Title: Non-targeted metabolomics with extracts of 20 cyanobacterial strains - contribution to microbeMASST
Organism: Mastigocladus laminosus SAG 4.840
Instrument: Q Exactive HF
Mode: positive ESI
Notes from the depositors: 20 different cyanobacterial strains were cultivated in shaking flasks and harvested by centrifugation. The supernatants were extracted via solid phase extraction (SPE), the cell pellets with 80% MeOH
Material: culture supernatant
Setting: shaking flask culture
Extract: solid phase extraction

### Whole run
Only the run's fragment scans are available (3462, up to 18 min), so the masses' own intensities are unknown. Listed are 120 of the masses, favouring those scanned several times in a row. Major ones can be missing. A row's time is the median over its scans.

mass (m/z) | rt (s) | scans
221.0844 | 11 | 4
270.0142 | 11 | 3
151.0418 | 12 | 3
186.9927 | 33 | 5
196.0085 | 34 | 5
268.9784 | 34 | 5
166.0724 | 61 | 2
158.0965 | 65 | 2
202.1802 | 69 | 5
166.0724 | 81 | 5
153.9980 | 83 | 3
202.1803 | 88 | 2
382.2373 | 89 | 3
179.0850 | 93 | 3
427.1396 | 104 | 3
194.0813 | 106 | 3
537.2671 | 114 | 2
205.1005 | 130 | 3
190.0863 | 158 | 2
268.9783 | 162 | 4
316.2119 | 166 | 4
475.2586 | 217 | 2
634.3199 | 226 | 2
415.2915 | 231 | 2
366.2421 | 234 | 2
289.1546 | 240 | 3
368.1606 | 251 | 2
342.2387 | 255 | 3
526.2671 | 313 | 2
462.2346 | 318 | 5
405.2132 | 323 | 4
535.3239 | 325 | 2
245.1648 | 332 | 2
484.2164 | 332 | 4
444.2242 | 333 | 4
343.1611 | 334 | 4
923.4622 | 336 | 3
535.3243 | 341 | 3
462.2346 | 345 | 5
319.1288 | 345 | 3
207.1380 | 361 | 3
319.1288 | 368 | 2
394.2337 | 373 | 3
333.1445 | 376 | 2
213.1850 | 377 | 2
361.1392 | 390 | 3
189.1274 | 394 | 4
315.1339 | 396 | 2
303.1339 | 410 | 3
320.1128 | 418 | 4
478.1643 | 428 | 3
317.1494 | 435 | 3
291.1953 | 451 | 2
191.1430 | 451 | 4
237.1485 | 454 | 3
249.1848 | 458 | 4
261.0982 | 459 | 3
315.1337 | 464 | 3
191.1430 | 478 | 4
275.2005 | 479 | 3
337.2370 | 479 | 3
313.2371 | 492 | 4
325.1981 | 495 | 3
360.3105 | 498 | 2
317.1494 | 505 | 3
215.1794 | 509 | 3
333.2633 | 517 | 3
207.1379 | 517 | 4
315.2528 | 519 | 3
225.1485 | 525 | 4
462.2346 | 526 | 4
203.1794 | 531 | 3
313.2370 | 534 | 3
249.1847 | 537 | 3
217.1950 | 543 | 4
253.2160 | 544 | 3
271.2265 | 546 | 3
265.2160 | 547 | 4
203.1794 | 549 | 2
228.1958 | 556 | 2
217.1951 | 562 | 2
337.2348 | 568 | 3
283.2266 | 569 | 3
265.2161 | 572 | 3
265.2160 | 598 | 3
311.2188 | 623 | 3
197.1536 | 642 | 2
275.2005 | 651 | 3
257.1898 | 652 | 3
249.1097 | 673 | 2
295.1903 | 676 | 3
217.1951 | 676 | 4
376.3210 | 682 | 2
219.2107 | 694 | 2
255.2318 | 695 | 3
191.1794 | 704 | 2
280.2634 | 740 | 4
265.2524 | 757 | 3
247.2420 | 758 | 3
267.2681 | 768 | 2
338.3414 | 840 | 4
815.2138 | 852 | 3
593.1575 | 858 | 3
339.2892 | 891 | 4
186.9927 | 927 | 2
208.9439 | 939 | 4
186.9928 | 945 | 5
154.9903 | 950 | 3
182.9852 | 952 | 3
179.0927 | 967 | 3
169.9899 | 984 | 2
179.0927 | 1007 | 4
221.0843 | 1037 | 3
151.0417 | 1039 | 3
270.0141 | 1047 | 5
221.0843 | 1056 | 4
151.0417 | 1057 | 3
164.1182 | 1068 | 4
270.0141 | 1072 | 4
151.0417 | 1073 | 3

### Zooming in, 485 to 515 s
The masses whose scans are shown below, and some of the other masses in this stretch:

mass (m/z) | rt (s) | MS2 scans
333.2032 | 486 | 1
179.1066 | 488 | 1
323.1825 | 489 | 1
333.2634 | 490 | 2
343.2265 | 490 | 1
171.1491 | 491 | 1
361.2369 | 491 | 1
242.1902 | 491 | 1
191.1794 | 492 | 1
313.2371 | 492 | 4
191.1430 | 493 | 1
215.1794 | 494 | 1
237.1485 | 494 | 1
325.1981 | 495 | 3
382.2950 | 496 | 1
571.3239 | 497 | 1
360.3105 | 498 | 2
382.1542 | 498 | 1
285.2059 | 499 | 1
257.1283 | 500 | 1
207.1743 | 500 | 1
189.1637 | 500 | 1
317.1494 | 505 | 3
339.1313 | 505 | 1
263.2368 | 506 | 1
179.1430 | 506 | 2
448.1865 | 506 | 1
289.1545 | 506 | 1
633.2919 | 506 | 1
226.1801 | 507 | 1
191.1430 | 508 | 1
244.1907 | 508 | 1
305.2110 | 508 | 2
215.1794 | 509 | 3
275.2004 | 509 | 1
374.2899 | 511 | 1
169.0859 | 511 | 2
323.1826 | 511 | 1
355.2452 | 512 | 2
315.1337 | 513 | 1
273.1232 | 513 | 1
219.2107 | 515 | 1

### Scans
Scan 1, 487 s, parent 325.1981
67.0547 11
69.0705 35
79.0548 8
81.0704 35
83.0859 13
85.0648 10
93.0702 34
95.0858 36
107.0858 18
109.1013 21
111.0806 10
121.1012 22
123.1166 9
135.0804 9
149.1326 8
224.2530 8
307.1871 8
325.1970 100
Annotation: By mass alone: 121.1012 C9H13+, 95.0858 C7H11+, 93.0702 C7H9+, 81.0704 C6H9+, 69.0705 C5H9+.

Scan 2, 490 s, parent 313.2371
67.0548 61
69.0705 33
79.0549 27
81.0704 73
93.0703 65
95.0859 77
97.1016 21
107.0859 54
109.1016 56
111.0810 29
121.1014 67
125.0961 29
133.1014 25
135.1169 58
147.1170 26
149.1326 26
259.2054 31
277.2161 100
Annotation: Peaks explained: 277.2161 C18H29O2+, 95.0859 C7H11+. A weak lead: FA 18:1;O3, C18H34O5, [M+H-H2O]+.

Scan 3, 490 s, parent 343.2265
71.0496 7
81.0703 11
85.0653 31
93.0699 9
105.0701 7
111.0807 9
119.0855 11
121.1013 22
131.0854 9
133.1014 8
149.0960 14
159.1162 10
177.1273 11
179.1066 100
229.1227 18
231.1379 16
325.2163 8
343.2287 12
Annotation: Assigned product ions: 229.1227 C15H17O2+, 179.1066 C11H15O2+, 121.1013 C9H13+, 85.0653 C5H9O+. The ion is C22H31O3+.

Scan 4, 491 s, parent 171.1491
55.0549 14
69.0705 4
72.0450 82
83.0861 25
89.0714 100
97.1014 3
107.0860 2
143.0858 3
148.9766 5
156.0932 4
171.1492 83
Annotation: Fragments: 89.0714 C3H9N2O+, 83.0861 C6H11+, 72.0450 C3H6NO+, 55.0549 C4H7+. Likely formula C9H18N2O ([M+H]+, ion C9H19N2O+).
Structure candidates for C9H18N2O [M+H]+, most likely first:
- 3-Cyclohexyl-1,1-dimethylurea, CN(C)C(=O)NC1CCCCC1 (0.28)
- none of these (0.72)

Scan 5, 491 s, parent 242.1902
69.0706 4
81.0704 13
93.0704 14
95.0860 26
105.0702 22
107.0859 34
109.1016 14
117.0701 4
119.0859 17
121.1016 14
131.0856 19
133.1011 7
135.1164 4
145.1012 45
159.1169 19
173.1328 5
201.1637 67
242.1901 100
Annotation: Peaks explained: 201.1637 C15H21+, 145.1012 C11H13+. The ion is C17H24N+.

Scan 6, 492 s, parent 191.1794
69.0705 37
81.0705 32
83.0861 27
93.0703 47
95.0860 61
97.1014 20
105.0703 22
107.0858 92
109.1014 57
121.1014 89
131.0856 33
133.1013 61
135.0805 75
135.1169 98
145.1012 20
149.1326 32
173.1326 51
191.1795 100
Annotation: Fragments: 135.1169 C10H15+, 133.1013 C10H13+, 121.1014 C9H13+, 109.1014 C8H13+, 107.0858 C8H11+, 95.0860 C7H11+. The ion is C14H23+.

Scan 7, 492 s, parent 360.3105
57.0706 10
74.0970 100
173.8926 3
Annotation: Fragment formulas: 74.0970 C4H12N+, 57.0706 C4H9+. Ion formula probably C20H42NO4+.

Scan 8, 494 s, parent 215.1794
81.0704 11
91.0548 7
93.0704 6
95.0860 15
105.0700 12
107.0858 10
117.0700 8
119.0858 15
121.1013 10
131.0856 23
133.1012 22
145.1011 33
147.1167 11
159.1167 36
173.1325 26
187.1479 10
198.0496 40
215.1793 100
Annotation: Fragments: 173.1325 C13H17+, 159.1167 C12H15+, 145.1011 C11H13+, 131.0856 C10H11+. The ion is C16H23+.

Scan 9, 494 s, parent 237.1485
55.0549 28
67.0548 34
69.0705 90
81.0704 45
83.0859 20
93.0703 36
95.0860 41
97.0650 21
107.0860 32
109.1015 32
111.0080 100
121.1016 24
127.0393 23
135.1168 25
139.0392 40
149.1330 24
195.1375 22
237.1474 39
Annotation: Fragment formulas: 139.0392 C7H7O3+, 111.0080 C5H3O3+, 95.0860 C7H11+, 93.0703 C7H9+, 81.0704 C6H9+, 69.0705 C5H9+. The ion is C14H21O3+.
Structure candidates for C14H20O3 [M+H]+, most likely first:
- 4-hydroxy-6-(non-8-en-1-yl)-pyran-2-one, C=CCCCCCCCc1cc(O)cc(=O)o1 (0.18)
- none of these (0.82)

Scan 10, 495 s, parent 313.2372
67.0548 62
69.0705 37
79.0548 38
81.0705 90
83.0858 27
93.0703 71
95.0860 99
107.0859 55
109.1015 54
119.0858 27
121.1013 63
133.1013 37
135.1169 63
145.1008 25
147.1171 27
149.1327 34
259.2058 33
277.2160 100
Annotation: Assigned product ions: 277.2160 C18H29O2+, 135.1169 C10H15+, 121.1013 C9H13+, 95.0860 C7H11+, 93.0703 C7H9+, 81.0705 C6H9+. A weak lead: FA 18:1;O3, C18H34O5, [M+H-H2O]+.

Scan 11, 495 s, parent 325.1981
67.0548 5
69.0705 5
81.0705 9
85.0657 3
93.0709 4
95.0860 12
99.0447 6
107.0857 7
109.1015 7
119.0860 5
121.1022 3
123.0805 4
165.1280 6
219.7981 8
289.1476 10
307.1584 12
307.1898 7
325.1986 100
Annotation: By mass alone: 109.1015 C8H13+, 107.0857 C8H11+, 99.0447 C5H7O2+, 95.0860 C7H11+, 81.0705 C6H9+.

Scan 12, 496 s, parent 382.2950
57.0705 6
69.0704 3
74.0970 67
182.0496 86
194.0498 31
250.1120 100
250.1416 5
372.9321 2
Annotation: Ion formula probably C22H40NO4+. Another ion of the same compound would help confirm this. Much of the strong signal is not assigned to this ion.

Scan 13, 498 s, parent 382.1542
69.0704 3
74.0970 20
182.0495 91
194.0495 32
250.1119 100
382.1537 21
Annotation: [M+H]+ of C16H23N5O4S, probably CSc1nc(NCC=C(C)C)c2ncn(C3OC(CO)C(O)C3O)c2n1.
Structure candidates for C16H23N5O4S [M+H]+, most likely first:
- CSc1nc(NCC=C(C)C)c2ncn(C3OC(CO)C(O)C3O)c2n1 (0.77)
- none of these (0.23)

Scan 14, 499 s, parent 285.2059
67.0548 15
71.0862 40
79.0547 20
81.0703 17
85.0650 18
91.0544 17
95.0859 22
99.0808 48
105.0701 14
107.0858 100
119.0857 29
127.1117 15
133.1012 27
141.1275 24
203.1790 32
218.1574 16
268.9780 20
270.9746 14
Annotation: Peaks explained: 203.1790 C15H23+, 107.0858 C8H11+, 99.0808 C6H11O+, 71.0862 C5H11+. Likely formula C16H28O4 ([M+H]+, ion C16H29O4+).

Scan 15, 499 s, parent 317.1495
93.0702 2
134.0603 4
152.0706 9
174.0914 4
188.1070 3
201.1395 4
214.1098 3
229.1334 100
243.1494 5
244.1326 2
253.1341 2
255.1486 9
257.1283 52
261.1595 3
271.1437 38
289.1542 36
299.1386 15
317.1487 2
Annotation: Fragments: 257.1283 C15H17N2O2+, 229.1334 C14H17N2O+. Likely formula C17H20N2O4 ([M+H]+, ion C17H21N2O4+).
Structure candidates for C17H20N2O4 [M+H]+, most likely first:
- CCC1=C(C)C(=O)NC1=Cc1[nH]c(C=O)c(CCC(=O)O)c1C (in silico) (0.11)
- CCC1=C(C)C(=Cc2[nH]c(C=O)c(CCC(=O)O)c2C)NC1=O (in silico) (0.05)
- none of these (0.84)

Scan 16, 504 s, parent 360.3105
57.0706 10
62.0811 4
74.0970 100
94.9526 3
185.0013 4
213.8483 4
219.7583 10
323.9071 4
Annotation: Fragment formulas: 74.0970 C4H12N+, 57.0706 C4H9+. Ion formula probably C20H42NO4+.

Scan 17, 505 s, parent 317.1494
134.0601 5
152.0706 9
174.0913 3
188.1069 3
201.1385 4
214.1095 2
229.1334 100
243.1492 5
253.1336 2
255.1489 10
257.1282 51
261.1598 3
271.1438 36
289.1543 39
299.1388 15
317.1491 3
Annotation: Fragments: 271.1438 C16H19N2O2+, 257.1282 C15H17N2O2+, 229.1334 C14H17N2O+. Likely formula C17H20N2O4 ([M+H]+, ion C17H21N2O4+).
Structure candidates for C17H20N2O4 [M+H]+, most likely first:
- CCC1=C(C)C(=O)NC1=Cc1[nH]c(C=O)c(CCC(=O)O)c1C (in silico) (0.11)
- CCC1=C(C)C(=Cc2[nH]c(C=O)c(CCC(=O)O)c2C)NC1=O (in silico) (0.05)
- none of these (0.84)

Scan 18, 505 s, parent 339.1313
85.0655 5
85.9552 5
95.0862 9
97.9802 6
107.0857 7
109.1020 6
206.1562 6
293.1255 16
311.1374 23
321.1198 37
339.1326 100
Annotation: Comes out with scan 15, and together they fit one molecule, C17H20N2O4, as [M+H]+ there and [M+Na]+ here. So this ion is probably C17H20N2NaO4+.

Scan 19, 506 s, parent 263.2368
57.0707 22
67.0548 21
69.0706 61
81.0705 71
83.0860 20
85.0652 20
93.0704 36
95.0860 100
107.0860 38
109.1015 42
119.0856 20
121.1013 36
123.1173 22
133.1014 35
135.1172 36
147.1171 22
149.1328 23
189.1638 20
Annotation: Fragment formulas: 109.1015 C8H13+, 95.0860 C7H11+, 81.0705 C6H9+, 69.0706 C5H9+. The ion is C18H31O+. Class: Fatty Acyls.

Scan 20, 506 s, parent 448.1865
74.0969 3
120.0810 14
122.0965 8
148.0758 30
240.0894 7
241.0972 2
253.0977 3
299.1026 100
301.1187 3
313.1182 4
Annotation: Fragments: 299.1026 C16H15N2O4+, 148.0758 C9H10NO+. Ion formula probably C25H26N3O5+.

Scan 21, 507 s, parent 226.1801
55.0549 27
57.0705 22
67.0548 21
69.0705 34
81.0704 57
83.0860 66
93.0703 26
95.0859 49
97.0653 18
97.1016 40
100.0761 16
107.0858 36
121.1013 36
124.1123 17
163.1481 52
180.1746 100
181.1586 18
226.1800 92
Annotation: Peaks explained: 180.1746 C12H22N+, 83.0860 C6H11+. The ion is C13H24NO2+.

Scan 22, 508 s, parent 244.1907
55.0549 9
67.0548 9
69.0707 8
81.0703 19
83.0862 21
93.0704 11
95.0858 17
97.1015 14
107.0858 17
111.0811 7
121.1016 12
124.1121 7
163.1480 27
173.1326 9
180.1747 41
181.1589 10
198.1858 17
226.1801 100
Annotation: Peaks explained: 226.1801 C13H24NO2+, 180.1747 C12H22N+, 163.1480 C12H19+. Likely formula C13H25NO3 ([M+H]+, ion C13H26NO3+). Class: Fatty Acyls.
Structure candidates for C13H25NO3 [M+H]+, most likely first:
- 13-amino-13-oxotridecanoic acid, NC(=O)CCCCCCCCCCCC(=O)O (in silico) (0.21)
- none of these (0.79)

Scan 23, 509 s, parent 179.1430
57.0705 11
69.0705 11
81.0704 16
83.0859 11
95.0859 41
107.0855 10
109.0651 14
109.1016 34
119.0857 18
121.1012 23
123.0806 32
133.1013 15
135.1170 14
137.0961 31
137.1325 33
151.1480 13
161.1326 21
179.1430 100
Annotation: Fragments: 137.1325 C10H17+, 109.1016 C8H13+, 95.0859 C7H11+. The ion is C12H19O+.

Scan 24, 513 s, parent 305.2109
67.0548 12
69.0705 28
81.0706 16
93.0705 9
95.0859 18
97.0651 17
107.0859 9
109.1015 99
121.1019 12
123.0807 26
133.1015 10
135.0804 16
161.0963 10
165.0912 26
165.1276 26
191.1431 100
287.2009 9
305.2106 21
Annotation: The ion is C19H29O3+.

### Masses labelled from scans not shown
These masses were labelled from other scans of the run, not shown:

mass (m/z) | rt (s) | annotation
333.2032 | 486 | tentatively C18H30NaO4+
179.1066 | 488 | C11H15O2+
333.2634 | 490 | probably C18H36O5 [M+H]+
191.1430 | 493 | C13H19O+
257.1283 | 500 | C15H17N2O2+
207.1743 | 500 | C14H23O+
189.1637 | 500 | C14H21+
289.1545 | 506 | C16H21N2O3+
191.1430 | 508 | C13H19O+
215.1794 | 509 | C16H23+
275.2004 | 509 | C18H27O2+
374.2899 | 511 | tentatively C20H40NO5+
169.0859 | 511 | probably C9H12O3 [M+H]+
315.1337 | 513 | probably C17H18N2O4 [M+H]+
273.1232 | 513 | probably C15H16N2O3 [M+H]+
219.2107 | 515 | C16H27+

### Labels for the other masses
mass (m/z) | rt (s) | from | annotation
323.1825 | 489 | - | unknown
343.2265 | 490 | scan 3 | C22H31O3+
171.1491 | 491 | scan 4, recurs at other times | probably C9H18N2O [M+H]+ (perhaps background, or a peak's tail)
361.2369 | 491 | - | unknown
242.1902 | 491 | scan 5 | C17H24N+
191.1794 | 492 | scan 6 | C14H23+
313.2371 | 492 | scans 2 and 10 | tentatively FA 18:1;O3, C18H34O5 [M+H-H2O]+
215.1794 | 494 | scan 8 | C16H23+
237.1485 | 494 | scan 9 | C14H21O3+
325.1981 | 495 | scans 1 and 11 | unknown
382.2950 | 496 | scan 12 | tentatively C22H40NO4+ (the spectrum may be mixed)
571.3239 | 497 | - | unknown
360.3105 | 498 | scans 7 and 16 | tentatively C20H42NO4+
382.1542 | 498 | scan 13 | likely CSc1nc(NCC=C(C)C)c2ncn(C3OC(CO)C(O)C3O)c2n1, C16H23N5O4S [M+H]+
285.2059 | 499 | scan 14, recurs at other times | probably C16H28O4 [M+H]+ (perhaps background, or a peak's tail)
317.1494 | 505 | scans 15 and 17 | probably C17H20N2O4 [M+H]+
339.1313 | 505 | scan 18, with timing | probably [M+Na]+ of the molecule that gives 317.1494 (C17H20N2O4)
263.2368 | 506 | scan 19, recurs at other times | C18H31O+ (perhaps background, or a peak's tail)
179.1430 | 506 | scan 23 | C12H19O+
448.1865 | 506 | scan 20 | tentatively C25H26N3O5+
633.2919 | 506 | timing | probably [2M+H]+ of the molecule that gives 317.1494 (C17H20N2O4)
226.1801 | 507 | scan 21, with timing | probably [M+H-H2O]+ of the molecule that gives 244.1907 (C13H25NO3)
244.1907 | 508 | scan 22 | probably C13H25NO3 [M+H]+
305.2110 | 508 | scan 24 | C19H29O3+
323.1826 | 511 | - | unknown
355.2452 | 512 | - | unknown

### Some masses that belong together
- At 505 s, 3 masses probably come from one molecule, C17H20N2O4: 317.1494 [M+H]+, 339.1313 [M+Na]+ and 633.2919 [2M+H]+.
- At 508 s, 2 masses probably come from one molecule, C13H25NO3: 244.1907 [M+H]+ and 226.1801 [M+H-H2O]+.